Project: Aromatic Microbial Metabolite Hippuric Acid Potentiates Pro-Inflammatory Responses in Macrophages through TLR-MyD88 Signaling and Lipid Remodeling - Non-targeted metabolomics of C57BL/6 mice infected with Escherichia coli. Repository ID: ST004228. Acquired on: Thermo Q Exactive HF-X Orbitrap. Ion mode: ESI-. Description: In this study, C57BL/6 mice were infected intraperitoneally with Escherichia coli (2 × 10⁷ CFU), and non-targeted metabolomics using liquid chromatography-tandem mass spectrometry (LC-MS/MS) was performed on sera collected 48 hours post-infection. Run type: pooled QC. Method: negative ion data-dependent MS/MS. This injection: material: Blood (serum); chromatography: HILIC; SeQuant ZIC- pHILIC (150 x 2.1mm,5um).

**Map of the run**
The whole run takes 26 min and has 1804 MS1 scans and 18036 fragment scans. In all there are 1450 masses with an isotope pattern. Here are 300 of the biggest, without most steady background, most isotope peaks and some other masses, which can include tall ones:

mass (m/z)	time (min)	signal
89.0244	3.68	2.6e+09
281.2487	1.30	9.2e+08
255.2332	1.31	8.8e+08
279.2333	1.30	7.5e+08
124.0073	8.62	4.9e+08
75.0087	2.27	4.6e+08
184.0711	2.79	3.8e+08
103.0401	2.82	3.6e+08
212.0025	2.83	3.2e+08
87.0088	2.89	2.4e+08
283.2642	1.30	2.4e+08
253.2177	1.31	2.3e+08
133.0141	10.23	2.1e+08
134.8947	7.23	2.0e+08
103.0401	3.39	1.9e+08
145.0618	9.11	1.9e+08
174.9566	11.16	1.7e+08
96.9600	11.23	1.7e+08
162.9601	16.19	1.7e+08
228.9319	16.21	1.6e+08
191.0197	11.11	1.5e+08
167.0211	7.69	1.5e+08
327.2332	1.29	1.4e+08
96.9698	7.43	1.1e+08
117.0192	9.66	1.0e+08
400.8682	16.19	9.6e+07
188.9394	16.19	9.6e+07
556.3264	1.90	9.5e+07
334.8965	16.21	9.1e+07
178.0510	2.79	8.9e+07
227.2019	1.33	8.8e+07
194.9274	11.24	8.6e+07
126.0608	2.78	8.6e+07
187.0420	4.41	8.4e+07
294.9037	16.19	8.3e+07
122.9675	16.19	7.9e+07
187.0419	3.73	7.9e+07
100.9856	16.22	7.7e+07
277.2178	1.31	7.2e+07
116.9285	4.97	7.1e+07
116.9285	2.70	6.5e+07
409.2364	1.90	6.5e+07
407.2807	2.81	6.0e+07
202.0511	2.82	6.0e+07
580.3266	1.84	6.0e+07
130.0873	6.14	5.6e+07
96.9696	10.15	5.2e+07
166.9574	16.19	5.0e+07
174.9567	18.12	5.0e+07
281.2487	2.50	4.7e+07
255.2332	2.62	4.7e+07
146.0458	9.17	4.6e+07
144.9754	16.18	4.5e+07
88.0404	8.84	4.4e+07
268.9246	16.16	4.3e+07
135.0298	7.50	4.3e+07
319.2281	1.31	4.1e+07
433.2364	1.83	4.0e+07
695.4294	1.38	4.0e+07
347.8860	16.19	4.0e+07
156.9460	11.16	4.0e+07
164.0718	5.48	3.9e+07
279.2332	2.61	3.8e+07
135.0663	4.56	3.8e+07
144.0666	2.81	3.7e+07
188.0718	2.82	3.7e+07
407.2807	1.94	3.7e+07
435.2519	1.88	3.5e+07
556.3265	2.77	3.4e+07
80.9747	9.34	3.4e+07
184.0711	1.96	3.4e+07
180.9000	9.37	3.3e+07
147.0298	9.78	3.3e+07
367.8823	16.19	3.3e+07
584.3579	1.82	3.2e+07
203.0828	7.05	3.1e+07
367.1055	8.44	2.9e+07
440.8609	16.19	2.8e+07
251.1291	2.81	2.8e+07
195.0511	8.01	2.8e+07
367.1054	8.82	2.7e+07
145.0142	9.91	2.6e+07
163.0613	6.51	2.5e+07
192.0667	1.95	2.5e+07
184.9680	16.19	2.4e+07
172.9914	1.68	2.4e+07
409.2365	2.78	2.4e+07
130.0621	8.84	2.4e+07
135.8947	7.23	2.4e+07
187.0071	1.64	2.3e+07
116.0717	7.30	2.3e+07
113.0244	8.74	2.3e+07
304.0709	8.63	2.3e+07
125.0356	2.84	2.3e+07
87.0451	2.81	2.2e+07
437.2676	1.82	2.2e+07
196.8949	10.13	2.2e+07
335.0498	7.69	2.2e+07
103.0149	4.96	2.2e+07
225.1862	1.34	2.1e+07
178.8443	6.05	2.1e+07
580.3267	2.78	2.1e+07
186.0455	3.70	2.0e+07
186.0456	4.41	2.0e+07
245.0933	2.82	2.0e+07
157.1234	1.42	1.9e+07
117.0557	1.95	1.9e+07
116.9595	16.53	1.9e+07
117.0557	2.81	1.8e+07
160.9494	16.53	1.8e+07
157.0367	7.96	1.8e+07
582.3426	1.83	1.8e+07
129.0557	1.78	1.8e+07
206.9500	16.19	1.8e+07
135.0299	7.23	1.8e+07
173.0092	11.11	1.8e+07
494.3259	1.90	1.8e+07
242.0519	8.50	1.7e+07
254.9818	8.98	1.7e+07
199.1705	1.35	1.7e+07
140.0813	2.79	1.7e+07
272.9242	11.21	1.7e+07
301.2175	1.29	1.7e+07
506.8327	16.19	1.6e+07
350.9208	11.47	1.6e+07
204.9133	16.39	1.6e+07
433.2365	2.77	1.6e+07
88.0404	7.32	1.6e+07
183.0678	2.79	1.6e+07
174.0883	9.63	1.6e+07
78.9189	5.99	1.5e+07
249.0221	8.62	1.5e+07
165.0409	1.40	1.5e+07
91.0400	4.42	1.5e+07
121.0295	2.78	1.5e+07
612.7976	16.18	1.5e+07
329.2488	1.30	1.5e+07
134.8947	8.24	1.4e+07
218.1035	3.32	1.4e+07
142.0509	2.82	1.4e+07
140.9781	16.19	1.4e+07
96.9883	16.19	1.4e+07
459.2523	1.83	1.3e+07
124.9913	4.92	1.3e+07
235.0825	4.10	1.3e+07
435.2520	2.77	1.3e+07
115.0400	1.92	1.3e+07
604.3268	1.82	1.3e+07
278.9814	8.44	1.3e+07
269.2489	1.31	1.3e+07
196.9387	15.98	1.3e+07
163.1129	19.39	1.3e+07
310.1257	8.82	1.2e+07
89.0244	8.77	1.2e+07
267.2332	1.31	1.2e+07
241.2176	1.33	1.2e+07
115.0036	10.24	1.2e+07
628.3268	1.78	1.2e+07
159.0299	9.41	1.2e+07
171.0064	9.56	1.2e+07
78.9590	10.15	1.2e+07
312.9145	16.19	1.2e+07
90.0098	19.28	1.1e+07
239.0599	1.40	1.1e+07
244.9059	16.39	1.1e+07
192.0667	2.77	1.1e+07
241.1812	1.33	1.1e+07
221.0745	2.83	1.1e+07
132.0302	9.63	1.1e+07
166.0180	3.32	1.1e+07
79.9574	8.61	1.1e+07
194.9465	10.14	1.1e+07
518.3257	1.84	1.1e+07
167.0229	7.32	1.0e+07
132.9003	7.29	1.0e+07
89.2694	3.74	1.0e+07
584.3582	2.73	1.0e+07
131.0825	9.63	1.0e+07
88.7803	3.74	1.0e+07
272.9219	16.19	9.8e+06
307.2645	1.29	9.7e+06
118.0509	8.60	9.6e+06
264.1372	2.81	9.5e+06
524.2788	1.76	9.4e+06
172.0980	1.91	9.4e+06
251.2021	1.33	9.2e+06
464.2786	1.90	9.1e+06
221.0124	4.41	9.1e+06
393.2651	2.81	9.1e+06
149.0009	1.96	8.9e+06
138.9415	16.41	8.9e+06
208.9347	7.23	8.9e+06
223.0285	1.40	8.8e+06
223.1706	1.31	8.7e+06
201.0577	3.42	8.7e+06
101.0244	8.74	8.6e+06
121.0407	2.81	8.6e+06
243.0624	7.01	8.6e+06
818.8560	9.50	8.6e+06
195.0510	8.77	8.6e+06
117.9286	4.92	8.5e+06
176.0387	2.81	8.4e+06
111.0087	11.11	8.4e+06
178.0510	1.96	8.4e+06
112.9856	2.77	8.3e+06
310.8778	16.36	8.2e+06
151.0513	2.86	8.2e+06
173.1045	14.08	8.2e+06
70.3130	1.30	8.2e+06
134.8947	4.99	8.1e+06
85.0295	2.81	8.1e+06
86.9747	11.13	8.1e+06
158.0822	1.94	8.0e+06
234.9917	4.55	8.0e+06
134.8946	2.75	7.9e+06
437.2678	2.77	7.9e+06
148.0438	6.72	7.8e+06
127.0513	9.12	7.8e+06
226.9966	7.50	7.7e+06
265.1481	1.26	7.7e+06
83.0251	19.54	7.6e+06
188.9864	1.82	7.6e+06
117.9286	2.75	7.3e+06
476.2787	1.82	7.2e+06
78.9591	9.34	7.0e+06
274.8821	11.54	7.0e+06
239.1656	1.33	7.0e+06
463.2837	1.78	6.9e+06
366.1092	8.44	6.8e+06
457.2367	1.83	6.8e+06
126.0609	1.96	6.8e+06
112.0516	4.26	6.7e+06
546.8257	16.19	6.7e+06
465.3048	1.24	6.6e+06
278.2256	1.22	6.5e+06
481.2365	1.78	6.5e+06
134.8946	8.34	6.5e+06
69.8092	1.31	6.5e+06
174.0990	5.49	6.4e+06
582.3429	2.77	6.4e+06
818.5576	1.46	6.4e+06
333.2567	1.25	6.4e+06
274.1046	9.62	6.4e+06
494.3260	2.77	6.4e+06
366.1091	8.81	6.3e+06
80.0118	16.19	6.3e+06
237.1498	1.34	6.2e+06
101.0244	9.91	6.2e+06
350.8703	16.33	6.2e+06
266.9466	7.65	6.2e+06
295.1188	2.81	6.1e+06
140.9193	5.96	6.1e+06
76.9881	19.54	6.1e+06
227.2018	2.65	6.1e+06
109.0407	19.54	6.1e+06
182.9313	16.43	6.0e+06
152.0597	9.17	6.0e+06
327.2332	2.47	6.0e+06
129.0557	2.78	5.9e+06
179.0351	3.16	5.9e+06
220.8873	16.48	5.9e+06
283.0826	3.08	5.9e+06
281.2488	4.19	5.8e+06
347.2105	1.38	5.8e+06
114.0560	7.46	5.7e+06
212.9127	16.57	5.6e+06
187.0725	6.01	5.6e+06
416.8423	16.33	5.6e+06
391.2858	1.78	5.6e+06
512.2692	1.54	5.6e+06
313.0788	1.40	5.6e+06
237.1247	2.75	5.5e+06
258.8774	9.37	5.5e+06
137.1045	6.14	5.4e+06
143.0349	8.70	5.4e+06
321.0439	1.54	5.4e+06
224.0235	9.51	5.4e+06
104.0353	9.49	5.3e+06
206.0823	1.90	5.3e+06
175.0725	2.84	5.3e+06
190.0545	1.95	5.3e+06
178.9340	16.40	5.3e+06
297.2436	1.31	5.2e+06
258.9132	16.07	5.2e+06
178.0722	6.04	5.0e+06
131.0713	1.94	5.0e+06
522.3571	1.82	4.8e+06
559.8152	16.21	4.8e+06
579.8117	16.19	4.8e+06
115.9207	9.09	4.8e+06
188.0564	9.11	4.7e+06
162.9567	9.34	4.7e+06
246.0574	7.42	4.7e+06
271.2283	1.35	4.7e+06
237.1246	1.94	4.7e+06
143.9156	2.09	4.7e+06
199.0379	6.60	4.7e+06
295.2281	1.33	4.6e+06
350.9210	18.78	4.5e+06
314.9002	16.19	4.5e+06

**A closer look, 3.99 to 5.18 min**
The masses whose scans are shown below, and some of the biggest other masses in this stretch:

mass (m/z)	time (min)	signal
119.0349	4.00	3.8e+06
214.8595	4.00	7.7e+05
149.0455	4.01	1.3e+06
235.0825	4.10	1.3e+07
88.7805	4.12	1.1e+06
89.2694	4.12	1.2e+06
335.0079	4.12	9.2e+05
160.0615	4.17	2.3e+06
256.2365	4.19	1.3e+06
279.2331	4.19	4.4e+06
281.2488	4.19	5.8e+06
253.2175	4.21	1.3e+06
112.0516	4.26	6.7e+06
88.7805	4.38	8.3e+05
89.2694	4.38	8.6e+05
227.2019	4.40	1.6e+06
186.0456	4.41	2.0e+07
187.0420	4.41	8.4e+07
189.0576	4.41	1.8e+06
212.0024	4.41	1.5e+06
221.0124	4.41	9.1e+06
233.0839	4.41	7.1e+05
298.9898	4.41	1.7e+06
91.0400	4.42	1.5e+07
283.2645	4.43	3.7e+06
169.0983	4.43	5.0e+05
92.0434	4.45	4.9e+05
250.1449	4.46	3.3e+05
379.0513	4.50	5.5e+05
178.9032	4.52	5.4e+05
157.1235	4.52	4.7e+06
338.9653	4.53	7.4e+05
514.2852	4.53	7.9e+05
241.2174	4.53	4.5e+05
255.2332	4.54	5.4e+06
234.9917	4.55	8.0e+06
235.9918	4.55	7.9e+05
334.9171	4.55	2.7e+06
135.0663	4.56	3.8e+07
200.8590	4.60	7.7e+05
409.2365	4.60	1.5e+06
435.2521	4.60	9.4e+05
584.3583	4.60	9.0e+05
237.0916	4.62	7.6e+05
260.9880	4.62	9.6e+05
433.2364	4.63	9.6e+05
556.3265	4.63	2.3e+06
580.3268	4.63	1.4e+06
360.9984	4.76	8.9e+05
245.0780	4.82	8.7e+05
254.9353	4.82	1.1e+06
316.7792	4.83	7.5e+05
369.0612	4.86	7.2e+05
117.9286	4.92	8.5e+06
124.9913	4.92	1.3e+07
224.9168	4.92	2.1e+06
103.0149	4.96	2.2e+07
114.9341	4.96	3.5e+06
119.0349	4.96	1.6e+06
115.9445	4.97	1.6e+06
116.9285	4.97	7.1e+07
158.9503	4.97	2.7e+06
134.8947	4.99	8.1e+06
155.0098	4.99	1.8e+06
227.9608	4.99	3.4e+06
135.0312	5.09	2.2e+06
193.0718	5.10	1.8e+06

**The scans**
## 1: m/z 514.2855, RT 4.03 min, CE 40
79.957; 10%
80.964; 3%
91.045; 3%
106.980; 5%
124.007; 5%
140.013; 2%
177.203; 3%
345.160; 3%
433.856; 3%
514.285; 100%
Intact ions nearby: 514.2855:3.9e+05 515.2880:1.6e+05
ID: C26H44NO7S-; most likely C26H45NO7S as [M-H]-. No structure assigned.
Assigned peaks:
80.964 HO3S-
106.980 C2H3O3S-
124.007 C2H6NO3S-
514.285 C26H44NO7S- precursor
Chance of each structure for C26H45NO7S [M-H]-:
26% CC(CCC(=O)NCCS(=O)(=O)O)C1CCC2C3CC(O)C4CC(O)CCC4(C)C3CC(O)C12C
11% CC(CCC(=O)NCCS(=O)(=O)O)C1CCC2C3(O)CCC4CC(O)CCC4(C)C3CC(O)C12C
5% taurohyocholic acid, CC(CCC(=O)NCCS(=O)(=O)O)C1CCC2C3C(O)C(O)C4CC(O)CCC4(C)C3CCC12C
58% not listed

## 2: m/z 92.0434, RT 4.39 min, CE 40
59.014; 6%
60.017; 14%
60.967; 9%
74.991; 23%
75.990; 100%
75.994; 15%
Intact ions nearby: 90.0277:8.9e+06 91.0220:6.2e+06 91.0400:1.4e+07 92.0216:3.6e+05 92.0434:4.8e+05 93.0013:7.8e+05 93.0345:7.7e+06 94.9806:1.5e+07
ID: Ion formula probably C3H7O3-. The selected precursor is its M+1 isotope peak. The spectrum may be mixed.

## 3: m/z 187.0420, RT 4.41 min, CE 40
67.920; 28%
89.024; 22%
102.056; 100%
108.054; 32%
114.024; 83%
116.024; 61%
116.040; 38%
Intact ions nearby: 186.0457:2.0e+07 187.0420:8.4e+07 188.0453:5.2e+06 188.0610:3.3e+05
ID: No confident formula. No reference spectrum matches.

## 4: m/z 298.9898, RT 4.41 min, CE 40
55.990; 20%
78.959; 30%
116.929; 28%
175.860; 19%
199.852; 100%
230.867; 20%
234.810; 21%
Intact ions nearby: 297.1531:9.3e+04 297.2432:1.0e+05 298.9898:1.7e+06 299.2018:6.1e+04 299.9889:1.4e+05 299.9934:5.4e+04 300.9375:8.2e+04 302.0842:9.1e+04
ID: Likely inorganic or metal-containing ion.

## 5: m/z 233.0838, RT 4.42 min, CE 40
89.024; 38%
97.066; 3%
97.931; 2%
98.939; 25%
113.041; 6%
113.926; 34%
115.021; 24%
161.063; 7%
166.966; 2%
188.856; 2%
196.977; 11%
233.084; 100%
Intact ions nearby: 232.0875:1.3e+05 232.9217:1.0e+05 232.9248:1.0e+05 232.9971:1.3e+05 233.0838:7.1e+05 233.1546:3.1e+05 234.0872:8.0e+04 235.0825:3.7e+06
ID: No confident formula. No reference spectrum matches.

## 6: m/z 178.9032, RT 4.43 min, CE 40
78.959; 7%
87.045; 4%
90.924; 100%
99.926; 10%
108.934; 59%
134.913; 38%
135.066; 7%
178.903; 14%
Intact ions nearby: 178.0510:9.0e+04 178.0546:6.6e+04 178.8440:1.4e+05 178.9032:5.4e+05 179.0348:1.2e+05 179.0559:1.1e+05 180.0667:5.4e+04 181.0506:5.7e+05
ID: Likely inorganic or metal-containing ion.

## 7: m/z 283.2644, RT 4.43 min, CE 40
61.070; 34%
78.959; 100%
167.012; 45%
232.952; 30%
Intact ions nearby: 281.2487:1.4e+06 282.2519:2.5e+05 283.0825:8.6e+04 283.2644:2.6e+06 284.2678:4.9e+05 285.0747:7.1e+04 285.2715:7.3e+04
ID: The ion is C18H35O2-. Some main peaks are unassigned, so the spectrum may be mixed.

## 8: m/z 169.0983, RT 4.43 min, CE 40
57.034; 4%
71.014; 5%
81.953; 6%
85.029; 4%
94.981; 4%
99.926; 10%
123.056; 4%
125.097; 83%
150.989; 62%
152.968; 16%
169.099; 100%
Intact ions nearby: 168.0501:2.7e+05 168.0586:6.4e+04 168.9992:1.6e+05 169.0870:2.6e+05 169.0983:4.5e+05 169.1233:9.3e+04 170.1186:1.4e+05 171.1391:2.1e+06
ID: Ion formula probably C8H13N2O2-. This spectrum alone may not be enough to confirm it. The spectrum may be mixed.

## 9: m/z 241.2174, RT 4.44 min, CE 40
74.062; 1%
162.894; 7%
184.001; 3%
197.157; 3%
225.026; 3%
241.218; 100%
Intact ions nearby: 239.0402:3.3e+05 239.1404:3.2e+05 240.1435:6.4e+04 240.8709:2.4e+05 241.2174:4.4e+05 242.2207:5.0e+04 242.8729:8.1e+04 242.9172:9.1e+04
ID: The ion is C15H29O2-. May be an in-source fragment.

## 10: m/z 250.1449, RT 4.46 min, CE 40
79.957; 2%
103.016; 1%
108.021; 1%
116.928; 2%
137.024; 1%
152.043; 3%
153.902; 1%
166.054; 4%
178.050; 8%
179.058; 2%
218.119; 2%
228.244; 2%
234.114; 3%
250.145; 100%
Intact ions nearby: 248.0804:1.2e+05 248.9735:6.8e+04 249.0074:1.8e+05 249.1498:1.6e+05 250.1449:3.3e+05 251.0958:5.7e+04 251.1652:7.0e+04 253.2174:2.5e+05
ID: Ion formula probably C14H20NO3-.

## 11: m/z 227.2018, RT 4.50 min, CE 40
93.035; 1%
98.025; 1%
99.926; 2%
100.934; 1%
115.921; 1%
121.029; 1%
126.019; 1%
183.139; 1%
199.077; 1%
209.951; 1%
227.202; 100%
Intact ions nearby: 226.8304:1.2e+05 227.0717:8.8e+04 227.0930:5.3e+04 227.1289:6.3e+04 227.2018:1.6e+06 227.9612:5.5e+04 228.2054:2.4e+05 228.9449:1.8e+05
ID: C14H27O2-; most likely C14H28O2 as [M-H]-. No structure assigned.

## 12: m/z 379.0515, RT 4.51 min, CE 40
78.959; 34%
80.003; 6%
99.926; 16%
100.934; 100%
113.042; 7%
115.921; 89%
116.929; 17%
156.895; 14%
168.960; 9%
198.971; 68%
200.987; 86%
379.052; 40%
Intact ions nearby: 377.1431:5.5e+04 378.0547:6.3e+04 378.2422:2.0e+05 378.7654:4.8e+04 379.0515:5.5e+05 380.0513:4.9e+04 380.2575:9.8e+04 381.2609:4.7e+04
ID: Likely inorganic or metal-containing ion.

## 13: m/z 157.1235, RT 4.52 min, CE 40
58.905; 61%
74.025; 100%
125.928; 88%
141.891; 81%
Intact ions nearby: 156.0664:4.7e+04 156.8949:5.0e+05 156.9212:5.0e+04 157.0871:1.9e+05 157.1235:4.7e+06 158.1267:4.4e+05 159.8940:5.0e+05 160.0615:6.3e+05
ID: The ion is C9H17O2-. Some main peaks are unassigned, so the spectrum may be mixed.

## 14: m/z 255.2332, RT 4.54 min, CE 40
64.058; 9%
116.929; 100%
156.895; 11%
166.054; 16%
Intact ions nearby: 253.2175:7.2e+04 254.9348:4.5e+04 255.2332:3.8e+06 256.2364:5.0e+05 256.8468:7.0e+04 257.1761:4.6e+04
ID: Ion formula probably C16H31O2-. May be an in-source fragment. Some main peaks are unassigned, so the spectrum may be mixed.

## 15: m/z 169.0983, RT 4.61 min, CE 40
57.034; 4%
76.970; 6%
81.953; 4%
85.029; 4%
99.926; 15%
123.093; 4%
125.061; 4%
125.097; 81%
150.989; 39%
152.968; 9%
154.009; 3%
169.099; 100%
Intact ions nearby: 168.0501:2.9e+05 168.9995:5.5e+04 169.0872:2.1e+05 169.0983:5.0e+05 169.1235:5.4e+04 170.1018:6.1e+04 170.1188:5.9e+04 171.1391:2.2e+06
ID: No confident formula. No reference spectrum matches.

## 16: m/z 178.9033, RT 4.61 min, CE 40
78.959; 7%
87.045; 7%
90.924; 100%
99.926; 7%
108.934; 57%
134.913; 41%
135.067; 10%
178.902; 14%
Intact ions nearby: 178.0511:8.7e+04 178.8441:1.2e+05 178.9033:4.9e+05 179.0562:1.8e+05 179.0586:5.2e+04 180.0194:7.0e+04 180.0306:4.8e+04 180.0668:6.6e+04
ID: Likely inorganic or metal-containing ion.

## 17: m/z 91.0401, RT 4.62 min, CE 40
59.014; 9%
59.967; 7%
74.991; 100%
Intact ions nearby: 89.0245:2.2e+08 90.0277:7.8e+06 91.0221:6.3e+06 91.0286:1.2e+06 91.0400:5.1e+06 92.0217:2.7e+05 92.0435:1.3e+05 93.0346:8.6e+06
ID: Ion formula probably C3H7O3-. Some main peaks are unassigned, so the spectrum may be mixed. The spectrum may be mixed.

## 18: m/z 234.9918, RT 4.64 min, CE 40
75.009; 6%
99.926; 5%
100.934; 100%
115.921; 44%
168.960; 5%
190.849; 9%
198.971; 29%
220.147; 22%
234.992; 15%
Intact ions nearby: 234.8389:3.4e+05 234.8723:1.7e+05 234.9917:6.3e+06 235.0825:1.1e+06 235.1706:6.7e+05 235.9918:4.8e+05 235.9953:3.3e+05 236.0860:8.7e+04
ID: Likely metal adduct ion.

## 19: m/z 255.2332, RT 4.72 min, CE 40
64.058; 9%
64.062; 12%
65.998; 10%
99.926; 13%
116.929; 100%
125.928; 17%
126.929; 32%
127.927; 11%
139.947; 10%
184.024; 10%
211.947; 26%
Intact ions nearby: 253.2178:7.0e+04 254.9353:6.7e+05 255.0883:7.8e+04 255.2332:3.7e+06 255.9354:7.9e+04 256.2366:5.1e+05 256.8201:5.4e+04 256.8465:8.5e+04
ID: Ion formula probably C16H31O2-. May be an in-source fragment. Some main peaks are unassigned, so the spectrum may be mixed.

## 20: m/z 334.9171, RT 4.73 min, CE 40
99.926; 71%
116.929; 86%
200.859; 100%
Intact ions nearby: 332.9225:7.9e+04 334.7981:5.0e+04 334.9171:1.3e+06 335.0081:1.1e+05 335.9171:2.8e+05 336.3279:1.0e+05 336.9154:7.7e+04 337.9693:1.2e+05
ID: Likely inorganic or metal-containing ion.

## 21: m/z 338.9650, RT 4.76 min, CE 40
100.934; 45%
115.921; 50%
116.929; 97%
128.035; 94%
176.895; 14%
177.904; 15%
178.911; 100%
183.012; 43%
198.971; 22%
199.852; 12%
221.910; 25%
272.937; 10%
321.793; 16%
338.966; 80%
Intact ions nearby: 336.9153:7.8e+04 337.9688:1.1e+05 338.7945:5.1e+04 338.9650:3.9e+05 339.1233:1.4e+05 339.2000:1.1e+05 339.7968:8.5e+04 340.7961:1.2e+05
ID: Likely inorganic or metal-containing ion.

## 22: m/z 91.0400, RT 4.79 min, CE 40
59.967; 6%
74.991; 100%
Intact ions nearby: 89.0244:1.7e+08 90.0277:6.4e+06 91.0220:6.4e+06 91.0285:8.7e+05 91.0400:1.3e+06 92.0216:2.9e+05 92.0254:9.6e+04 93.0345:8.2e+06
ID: Ion formula probably C3H7O3-. Some main peaks are unassigned, so the spectrum may be mixed. The spectrum may be mixed.

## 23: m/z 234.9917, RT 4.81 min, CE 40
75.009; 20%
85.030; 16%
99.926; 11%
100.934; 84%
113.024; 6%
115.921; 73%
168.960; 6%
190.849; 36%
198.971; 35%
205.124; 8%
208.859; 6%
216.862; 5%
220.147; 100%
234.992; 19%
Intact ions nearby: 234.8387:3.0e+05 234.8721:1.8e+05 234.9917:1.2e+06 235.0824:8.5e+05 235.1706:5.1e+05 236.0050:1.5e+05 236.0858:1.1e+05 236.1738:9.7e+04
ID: Likely metal adduct ion. The spectrum may be mixed.

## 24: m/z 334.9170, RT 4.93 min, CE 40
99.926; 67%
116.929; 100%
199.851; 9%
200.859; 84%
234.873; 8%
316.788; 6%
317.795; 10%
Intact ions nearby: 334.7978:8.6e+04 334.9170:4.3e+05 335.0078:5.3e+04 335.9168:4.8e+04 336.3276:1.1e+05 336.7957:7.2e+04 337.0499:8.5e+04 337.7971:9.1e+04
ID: Likely inorganic or metal-containing ion.

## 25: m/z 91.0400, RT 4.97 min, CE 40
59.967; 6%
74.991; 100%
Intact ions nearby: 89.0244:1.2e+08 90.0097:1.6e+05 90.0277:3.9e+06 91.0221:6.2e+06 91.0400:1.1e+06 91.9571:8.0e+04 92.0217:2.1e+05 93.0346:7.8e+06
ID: Ion formula probably C3H7O3-. Some main peaks are unassigned, so the spectrum may be mixed. The spectrum may be mixed.

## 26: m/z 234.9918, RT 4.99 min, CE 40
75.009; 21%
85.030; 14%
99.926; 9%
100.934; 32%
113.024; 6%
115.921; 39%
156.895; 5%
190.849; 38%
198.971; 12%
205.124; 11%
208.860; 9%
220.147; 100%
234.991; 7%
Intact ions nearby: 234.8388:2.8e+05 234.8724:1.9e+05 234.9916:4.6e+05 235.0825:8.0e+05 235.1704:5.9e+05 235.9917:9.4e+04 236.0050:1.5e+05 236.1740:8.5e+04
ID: Likely metal adduct ion. The spectrum may be mixed.

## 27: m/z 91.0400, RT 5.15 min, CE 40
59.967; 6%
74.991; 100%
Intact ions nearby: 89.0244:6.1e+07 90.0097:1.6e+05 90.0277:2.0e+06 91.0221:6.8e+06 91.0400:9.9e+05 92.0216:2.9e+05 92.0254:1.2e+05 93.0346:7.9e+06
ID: Ion formula probably C3H7O3-. Some main peaks are unassigned, so the spectrum may be mixed. The spectrum may be mixed.

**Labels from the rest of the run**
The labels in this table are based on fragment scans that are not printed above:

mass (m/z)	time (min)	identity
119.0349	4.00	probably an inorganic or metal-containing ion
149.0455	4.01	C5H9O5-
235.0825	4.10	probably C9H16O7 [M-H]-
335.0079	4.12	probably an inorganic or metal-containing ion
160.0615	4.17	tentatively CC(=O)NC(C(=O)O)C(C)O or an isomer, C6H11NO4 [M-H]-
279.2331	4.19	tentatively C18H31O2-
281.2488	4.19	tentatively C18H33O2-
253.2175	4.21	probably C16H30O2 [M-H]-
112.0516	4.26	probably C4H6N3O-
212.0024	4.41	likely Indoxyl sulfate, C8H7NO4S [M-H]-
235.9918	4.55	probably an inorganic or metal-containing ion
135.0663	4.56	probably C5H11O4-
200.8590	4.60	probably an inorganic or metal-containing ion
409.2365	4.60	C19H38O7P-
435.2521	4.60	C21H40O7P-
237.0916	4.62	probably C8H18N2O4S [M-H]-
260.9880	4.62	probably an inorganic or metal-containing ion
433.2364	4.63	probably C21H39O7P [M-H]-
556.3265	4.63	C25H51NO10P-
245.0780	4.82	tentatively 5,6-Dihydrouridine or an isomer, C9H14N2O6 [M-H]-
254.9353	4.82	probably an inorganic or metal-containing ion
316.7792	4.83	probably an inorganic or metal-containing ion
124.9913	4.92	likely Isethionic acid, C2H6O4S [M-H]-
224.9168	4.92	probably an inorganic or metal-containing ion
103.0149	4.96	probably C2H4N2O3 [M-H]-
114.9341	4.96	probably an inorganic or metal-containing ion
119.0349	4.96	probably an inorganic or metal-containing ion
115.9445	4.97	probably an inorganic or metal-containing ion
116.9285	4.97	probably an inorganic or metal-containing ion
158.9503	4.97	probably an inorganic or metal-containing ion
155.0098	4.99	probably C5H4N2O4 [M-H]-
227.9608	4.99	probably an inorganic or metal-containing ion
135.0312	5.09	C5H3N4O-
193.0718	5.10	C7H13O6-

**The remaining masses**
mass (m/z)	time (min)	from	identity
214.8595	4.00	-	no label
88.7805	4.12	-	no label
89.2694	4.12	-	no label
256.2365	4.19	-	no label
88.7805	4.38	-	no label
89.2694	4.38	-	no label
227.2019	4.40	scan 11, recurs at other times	probably C14H28O2 [M-H]- (perhaps background, or a peak's tail)
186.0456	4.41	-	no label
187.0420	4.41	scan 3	no label
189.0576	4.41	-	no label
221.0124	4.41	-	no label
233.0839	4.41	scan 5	no label
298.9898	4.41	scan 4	probably an inorganic or metal-containing ion
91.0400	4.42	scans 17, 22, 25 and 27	tentatively C3H7O3- (the spectrum may be mixed)
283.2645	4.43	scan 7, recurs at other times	probably C18H35O2- (the spectrum may be mixed) (perhaps background, or a peak's tail)
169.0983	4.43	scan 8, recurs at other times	tentatively C8H13N2O2- (the spectrum may be mixed) (perhaps background, or a peak's tail)
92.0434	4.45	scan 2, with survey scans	probably an isotope peak of 91.0400
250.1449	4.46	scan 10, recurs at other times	tentatively C14H20NO3- (perhaps background, or a peak's tail)
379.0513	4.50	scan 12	probably an inorganic or metal-containing ion
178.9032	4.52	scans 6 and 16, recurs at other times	probably an inorganic or metal-containing ion (perhaps background, or a peak's tail)
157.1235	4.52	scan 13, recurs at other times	probably C9H17O2- (the spectrum may be mixed) (perhaps background, or a peak's tail)
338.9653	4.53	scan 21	probably an inorganic or metal-containing ion
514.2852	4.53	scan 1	probably C26H45NO7S [M-H]-
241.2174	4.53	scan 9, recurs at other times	probably C15H29O2- (perhaps background, or a peak's tail)
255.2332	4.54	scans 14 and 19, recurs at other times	tentatively C16H31O2- (the spectrum may be mixed) (perhaps background, or a peak's tail)
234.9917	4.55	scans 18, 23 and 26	probably a metal adduct ion
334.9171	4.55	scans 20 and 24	probably an inorganic or metal-containing ion
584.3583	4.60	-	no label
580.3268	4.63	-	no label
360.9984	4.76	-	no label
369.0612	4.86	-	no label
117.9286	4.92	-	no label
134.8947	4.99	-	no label